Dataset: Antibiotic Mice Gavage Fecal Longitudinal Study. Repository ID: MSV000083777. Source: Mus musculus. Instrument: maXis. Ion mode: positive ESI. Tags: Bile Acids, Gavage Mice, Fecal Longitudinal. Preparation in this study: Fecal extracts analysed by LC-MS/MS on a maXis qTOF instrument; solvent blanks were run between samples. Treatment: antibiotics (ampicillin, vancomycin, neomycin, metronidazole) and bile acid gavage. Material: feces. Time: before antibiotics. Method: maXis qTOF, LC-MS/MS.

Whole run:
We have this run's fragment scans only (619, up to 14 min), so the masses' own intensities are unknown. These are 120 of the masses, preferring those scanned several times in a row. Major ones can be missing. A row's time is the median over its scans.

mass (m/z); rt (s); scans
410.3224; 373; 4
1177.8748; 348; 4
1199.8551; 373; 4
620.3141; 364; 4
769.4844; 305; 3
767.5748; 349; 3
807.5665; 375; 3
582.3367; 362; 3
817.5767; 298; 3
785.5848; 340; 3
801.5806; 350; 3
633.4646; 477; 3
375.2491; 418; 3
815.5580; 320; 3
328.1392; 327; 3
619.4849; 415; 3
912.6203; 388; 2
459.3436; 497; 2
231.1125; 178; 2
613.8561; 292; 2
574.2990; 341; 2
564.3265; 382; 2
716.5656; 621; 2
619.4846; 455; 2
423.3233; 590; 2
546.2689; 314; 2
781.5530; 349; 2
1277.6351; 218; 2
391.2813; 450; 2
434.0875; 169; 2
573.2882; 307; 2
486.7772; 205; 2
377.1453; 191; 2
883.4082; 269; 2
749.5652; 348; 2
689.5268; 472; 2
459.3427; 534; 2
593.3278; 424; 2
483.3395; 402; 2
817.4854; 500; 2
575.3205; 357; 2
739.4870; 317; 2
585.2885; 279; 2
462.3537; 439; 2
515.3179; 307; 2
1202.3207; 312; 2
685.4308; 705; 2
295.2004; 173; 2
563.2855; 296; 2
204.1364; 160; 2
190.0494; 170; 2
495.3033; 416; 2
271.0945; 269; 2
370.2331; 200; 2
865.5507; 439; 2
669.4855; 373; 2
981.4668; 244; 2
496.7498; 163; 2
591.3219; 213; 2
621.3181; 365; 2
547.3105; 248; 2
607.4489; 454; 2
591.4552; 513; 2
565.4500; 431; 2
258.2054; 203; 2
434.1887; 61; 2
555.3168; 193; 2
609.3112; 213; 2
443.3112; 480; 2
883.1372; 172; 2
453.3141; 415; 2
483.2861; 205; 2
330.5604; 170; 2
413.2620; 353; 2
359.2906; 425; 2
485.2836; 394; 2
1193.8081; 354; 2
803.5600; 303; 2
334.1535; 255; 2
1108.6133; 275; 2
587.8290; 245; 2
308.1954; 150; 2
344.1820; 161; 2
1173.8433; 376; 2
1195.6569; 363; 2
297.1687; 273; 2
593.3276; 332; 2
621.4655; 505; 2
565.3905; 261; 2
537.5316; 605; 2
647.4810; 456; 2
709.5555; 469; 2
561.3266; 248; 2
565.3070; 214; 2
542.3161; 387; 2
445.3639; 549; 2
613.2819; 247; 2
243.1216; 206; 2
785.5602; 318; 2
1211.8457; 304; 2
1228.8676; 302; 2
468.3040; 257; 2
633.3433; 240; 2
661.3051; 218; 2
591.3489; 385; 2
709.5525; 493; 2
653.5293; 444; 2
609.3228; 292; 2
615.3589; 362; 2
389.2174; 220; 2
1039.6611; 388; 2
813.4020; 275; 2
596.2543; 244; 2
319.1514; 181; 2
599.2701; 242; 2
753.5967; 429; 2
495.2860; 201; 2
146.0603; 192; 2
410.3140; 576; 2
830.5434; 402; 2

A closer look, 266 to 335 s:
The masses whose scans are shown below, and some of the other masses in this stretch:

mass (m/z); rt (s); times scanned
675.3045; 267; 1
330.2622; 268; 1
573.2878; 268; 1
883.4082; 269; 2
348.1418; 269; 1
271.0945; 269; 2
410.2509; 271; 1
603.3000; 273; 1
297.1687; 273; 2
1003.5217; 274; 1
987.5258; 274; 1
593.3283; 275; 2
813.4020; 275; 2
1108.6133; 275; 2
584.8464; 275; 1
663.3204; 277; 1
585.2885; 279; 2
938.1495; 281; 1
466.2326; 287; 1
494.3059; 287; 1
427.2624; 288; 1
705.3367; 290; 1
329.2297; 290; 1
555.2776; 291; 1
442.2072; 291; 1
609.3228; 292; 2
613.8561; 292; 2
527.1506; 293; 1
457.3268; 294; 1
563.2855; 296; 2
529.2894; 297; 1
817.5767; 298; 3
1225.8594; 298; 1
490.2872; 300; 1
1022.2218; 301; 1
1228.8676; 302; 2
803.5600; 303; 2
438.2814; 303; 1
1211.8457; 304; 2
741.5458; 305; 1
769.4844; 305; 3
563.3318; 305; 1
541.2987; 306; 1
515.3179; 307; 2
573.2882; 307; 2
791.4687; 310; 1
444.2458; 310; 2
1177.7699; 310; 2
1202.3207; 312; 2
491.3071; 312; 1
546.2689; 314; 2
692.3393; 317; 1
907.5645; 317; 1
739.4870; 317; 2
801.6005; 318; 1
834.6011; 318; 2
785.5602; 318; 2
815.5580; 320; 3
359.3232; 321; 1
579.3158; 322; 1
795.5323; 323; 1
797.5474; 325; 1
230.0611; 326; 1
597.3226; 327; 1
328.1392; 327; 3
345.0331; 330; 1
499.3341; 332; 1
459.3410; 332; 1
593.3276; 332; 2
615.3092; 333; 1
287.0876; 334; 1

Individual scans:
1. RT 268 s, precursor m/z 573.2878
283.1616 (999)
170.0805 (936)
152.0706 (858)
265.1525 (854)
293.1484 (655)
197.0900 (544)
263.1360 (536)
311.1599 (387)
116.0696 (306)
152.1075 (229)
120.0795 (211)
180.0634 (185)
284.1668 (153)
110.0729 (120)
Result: By mass alone: 152.1075 C9H14NO+, 152.0706 C8H10NO2+, 116.0696 C5H10NO2+. Formula: undetermined. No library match.

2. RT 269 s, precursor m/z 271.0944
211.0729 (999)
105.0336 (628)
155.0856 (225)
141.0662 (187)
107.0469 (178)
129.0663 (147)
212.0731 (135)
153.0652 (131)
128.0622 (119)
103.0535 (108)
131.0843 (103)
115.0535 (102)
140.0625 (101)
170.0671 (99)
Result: Neutral losses: C2H4O2 to 211.0729. Composition C16H15O4+; not identified further. A better scan would help confirm this. Some main peaks are unassigned, so the spectrum may be mixed.

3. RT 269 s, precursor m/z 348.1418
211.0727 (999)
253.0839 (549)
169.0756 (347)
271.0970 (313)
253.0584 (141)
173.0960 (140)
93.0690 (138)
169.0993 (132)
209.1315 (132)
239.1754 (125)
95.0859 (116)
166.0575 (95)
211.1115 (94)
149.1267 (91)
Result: By mass alone: 95.0859 C7H11+, 93.0690 C7H9+. Formula: undetermined. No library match.

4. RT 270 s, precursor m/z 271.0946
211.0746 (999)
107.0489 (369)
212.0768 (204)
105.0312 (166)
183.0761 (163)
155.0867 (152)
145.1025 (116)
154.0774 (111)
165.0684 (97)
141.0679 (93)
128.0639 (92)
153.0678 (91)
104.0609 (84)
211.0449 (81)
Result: Neutral losses: C2H4O2 to 211.0746. Ion C16H15O4+, likely [M+H]+ of C16H14O4; structure open. A better scan would help confirm this.

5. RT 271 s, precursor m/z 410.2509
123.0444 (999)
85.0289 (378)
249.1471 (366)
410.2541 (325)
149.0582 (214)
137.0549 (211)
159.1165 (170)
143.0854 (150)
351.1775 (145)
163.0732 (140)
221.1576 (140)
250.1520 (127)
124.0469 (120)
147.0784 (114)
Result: Neutral losses: C3H9N to 351.1775. By mass alone: 159.1165 C12H15+, 143.0854 C11H11+, 123.0444 C7H7O2+, 85.0289 C4H5O2+. Formula: undetermined. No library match.

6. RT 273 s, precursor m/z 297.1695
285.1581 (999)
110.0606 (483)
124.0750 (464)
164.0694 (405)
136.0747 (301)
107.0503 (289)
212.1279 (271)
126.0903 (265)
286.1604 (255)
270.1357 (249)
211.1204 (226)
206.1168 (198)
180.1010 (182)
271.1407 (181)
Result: By mass alone: 110.0606 C6H8NO+. Formula: undetermined. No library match.

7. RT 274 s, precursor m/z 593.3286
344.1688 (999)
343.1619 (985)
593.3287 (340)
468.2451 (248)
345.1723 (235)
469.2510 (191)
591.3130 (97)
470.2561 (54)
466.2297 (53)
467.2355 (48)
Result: Ion C33H45N4O6+, likely [M+H]+ of C33H44N4O6; structure open. Likely class: Tetrapyrroles and derivatives.
Possible structures for C33H44N4O6 [M+H]+ (probability): CCC1=C(C)C(Cc2[nH]c(C=C3N=C(CC4NC(=O)C(C)C4CC)C(C)=C3CCC(=O)O)c(CCC(=O)O)c2C)NC1=O (in silico) 16%; none of these 84%

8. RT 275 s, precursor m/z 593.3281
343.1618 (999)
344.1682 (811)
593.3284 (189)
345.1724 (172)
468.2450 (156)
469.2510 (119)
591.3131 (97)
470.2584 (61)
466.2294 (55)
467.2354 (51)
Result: Ion C33H45N4O6+, likely [M+H]+ of C33H44N4O6; structure open. Likely class: Tetrapyrroles and derivatives.
Possible structures for C33H44N4O6 [M+H]+ (probability): CCC1=C(C)C(Cc2[nH]c(C=C3N=C(CC4NC(=O)C(C)C4CC)C(C)=C3CCC(=O)O)c(CCC(=O)O)c2C)NC1=O (in silico) 16%; none of these 84%

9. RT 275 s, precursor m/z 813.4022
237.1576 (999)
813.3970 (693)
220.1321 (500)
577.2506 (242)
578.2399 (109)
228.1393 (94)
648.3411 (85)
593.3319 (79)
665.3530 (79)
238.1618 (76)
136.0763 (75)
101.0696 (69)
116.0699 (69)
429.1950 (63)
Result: By mass alone: 136.0763 C8H10NO+, 116.0699 C5H10NO2+. Formula: undetermined. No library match.

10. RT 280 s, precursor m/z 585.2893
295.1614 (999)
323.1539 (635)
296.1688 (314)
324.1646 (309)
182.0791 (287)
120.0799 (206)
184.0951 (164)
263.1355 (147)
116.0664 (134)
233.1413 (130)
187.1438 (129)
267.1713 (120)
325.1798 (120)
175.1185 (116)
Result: Best ion formula, uncertain: C30H41N4O8+. A better scan would help confirm this.

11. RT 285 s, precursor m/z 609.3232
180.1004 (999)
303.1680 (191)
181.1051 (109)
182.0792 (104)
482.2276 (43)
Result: Ion C33H45N4O7+, likely [M+H]+ of C33H44N4O7; structure open. Likely class: Tetrapyrroles and derivatives.

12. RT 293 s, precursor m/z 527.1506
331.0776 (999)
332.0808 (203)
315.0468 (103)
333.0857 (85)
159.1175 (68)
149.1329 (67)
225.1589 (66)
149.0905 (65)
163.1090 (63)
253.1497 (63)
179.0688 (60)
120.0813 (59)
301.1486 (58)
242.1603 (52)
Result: Best ion formula, uncertain: C25H28NaO11+.

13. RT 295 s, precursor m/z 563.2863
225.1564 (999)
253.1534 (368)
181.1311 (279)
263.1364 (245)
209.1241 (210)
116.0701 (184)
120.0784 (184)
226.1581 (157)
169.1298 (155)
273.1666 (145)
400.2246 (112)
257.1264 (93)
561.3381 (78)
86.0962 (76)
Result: Best ion formula, uncertain: C28H43N4O6S+.

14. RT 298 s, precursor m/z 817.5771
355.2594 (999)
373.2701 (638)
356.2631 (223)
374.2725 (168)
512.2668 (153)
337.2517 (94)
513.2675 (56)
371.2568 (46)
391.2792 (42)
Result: Composition C48H81O10+; not identified further. A better scan would help confirm this. Some main peaks are unassigned, so the spectrum may be mixed.

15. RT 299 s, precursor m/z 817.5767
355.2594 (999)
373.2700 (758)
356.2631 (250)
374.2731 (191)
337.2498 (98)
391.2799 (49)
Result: Composition C48H81O10+; not identified further. A better scan would help confirm this. Some main peaks are unassigned, so the spectrum may be mixed.

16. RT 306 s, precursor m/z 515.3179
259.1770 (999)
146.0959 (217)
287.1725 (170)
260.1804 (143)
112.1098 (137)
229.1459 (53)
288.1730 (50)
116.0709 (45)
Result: Ion C28H43N4O5+, likely [M+H]+ of C28H42N4O5; structure open. Likely class: Carboxylic acids and derivatives.

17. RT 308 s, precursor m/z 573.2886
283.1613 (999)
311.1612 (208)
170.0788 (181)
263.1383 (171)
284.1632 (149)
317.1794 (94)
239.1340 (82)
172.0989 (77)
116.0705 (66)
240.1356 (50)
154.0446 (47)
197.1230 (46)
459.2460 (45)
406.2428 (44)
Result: Best ion formula, uncertain: C29H41N4O8+. A better scan would help confirm this.

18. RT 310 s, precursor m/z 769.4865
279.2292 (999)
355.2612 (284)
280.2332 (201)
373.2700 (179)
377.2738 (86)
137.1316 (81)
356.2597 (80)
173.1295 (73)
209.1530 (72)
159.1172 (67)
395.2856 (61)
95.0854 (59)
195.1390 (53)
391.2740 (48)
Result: By mass alone: 159.1172 C12H15+, 137.1316 C10H17+, 95.0854 C7H11+. Formula: undetermined. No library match.

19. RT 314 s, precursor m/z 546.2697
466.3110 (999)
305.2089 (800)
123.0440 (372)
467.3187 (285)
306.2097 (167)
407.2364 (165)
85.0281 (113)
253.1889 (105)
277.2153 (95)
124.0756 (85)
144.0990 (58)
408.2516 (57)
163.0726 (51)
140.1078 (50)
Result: Neutral losses: SO3 to 466.3110. Composition C26H44NO9S+; not identified further.

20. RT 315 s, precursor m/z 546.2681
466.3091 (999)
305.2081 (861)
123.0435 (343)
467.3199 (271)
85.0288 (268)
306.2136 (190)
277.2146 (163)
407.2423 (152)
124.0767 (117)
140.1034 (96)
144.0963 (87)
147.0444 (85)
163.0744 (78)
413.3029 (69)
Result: Neutral losses: SO3 to 466.3091. Composition C26H44NO9S+; not identified further.

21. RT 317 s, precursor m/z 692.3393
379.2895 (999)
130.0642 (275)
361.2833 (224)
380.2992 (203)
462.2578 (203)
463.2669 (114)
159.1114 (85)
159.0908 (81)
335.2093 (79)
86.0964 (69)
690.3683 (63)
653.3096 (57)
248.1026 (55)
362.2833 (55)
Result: By mass alone: 159.0908 C10H11N2+, 130.0642 C9H8N+, 86.0964 C5H12N+. Possible markers: 130.0642 (indole methylene). Formula: undetermined. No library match.

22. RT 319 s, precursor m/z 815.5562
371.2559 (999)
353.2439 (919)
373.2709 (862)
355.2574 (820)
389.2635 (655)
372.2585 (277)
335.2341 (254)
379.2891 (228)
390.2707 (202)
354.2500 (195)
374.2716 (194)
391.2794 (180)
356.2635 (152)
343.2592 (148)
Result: Best ion formula, uncertain: C48H77O10+. The selected precursor is its M+2 isotope peak.

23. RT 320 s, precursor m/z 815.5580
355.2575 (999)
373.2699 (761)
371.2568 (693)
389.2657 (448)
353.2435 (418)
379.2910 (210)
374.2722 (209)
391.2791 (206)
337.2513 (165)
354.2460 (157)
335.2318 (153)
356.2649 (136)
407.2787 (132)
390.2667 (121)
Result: Best ion formula, uncertain: C48H77O10+. The selected precursor is its M+2 isotope peak.

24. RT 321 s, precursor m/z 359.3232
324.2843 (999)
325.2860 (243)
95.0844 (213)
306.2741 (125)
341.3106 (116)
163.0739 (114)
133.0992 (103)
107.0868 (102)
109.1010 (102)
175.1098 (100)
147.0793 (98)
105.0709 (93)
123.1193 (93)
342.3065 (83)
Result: By mass alone: 109.1010 C8H13+. Formula: undetermined. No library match.

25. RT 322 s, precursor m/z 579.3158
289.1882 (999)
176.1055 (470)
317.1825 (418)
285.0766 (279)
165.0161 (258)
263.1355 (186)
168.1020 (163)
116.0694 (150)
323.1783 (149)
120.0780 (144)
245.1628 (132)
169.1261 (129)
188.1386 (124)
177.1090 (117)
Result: [M+H]+ of C29H46N4O6S; a weak lead is CC(=O)NC(CCc1ccccc1)C(=O)NC(CC(C)C)C(=O)NC(C)C(=O)NC(C=CS(C)(=O)=O)CC(C)C or something close to it. A better scan would help confirm this.

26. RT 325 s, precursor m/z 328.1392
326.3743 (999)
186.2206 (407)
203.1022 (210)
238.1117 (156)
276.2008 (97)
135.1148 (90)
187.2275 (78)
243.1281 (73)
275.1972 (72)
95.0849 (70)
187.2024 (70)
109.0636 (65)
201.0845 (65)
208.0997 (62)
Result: By mass alone: 95.0849 C7H11+. Formula: undetermined. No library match.

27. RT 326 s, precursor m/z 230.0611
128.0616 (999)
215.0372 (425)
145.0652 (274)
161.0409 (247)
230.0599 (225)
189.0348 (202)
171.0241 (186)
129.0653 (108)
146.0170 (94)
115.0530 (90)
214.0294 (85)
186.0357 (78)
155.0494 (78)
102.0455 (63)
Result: Tentative formulas, best first: C13H9FNO2+, score 0.71. Top candidate: [M+H]+ of C13H8FNO2. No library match.

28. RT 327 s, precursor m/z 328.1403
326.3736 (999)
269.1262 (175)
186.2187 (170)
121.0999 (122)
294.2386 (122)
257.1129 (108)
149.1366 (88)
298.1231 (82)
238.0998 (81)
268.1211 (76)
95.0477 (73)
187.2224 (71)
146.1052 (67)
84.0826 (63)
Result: Formula: undetermined. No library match.

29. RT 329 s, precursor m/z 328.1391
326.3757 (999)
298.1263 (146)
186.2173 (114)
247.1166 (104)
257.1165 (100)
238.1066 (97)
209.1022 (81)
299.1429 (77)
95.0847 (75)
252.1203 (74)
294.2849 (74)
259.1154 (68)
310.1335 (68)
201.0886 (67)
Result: Best ion formula, uncertain: C15H22NO7+. This spectrum alone may not be enough to confirm it. Some main peaks are unassigned, so the spectrum may be mixed.

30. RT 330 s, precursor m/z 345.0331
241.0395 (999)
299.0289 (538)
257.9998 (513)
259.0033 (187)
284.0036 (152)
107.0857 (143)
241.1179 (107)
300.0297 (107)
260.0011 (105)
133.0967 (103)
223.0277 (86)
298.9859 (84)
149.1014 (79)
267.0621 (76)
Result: Neutral losses: CH2O2 to 299.0289. Best ion formula, uncertain: C16H13N2O3S2+. A better scan would help confirm this.

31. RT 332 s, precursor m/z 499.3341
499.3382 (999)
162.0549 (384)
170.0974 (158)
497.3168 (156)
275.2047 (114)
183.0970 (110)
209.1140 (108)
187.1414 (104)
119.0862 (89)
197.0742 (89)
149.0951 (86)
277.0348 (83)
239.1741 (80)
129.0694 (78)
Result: By mass alone: 129.0694 C10H9+, 119.0862 C9H11+. Formula: undetermined. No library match.

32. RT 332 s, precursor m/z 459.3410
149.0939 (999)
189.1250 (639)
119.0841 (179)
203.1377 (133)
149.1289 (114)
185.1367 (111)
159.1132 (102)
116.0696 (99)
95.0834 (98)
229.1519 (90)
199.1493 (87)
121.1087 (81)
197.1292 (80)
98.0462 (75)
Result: By mass alone: 116.0696 C5H10NO2+. Formula: undetermined. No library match.

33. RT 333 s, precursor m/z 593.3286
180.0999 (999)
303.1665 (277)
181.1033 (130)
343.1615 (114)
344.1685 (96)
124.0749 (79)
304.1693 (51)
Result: Best ion formula, uncertain: C33H45N4O6+. A better scan would help confirm this.
Possible structures for C33H44N4O6 [M+H]+ (probability): Urobilinogen, CCC1=C(C)C(Cc2[nH]c(Cc3[nH]c(CC4NC(=O)C(C)=C4CC)c(C)c3CCC(=O)O)c(CCC(=O)O)c2C)NC1=O 25%; none of these 75%

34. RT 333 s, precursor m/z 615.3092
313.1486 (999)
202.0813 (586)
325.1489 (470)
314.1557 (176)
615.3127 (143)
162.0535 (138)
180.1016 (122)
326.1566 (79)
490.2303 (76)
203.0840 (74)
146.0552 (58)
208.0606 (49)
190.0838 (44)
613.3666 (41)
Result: [M+Na]+ of C33H44N4O6; best candidate, uncertain: Urobilinogen, CCC1=C(C)C(Cc2[nH]c(Cc3[nH]c(CC4NC(=O)C(C)=C4CC)c(C)c3CCC(=O)O)c(CCC(=O)O)c2C)NC1=O. Likely class: Tetrapyrroles and derivatives.
Possible structures for C33H44N4O6 [M+Na]+ (probability): Urobilinogen, CCC1=C(C)C(Cc2[nH]c(Cc3[nH]c(CC4NC(=O)C(C)=C4CC)c(C)c3CCC(=O)O)c(CCC(=O)O)c2C)NC1=O 70%; CCC1=C(C)C(Cc2[nH]c(Cc3[nH]c(CC4NC(=O)C(CC)=C4C)c(C)c3CCC(=O)O)c(CCC(=O)O)c2C)NC1=O 8%; none of these 22%

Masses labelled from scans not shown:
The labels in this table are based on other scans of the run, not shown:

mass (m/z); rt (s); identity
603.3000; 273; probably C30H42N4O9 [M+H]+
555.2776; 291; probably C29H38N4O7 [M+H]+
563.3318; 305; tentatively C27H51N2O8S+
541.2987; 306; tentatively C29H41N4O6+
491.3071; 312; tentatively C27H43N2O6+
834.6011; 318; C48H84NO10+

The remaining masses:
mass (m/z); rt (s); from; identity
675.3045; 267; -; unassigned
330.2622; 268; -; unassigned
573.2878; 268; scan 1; unassigned
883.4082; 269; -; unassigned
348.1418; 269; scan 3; unassigned
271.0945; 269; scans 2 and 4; probably C16H14O4 [M+H]+
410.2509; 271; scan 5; unassigned
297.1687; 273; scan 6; unassigned
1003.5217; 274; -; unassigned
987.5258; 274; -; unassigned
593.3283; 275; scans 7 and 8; probably C33H44N4O6 [M+H]+
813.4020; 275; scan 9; unassigned
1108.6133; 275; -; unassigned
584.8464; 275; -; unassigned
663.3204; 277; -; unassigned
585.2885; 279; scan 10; tentatively C30H41N4O8+
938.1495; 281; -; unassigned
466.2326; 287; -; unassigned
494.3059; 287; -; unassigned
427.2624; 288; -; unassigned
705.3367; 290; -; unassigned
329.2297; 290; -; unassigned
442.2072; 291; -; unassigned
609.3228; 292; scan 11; probably C33H44N4O7 [M+H]+
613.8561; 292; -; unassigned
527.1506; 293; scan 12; tentatively C25H28NaO11+
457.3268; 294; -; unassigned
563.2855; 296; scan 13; tentatively C28H43N4O6S+
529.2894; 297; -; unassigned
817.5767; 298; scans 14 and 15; probably C48H81O10+ (the spectrum may be mixed)
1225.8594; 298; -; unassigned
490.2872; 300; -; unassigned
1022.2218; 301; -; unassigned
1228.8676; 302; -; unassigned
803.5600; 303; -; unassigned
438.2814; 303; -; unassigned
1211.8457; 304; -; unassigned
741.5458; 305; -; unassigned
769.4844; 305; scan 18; unassigned
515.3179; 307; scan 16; probably C28H42N4O5 [M+H]+
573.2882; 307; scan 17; tentatively C29H41N4O8+
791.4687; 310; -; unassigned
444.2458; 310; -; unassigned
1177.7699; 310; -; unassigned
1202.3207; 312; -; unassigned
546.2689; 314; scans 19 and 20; probably C26H44NO9S+
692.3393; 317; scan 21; unassigned
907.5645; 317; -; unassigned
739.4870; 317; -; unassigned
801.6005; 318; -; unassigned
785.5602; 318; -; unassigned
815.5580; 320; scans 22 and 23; perhaps an isotope peak of C48H77O10+
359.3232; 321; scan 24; unassigned
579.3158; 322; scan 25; tentatively CC(=O)NC(CCc1ccccc1)C(=O)NC(CC(C)C)C(=O)NC(C)C(=O)NC(C=CS(C)(=O)=O)CC(C)C or an isomer, C29H46N4O6S [M+H]+
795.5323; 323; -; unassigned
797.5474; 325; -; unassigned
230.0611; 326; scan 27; unassigned
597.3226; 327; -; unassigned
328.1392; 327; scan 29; tentatively C15H22NO7+ (the spectrum may be mixed)
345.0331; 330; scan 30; tentatively C16H13N2O3S2+
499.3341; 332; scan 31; unassigned
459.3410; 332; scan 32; unassigned
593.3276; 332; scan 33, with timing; probably [M+H]+ of the molecule that gives 615.3092 (tentatively Urobilinogen)
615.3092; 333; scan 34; tentatively Urobilinogen, C33H44N4O6 [M+Na]+
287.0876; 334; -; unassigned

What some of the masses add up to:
- At 333 s, 2 masses probably come from one molecule, tentatively Urobilinogen (C33H44N4O6): 615.3092 [M+Na]+ and 593.3276 [M+H]+.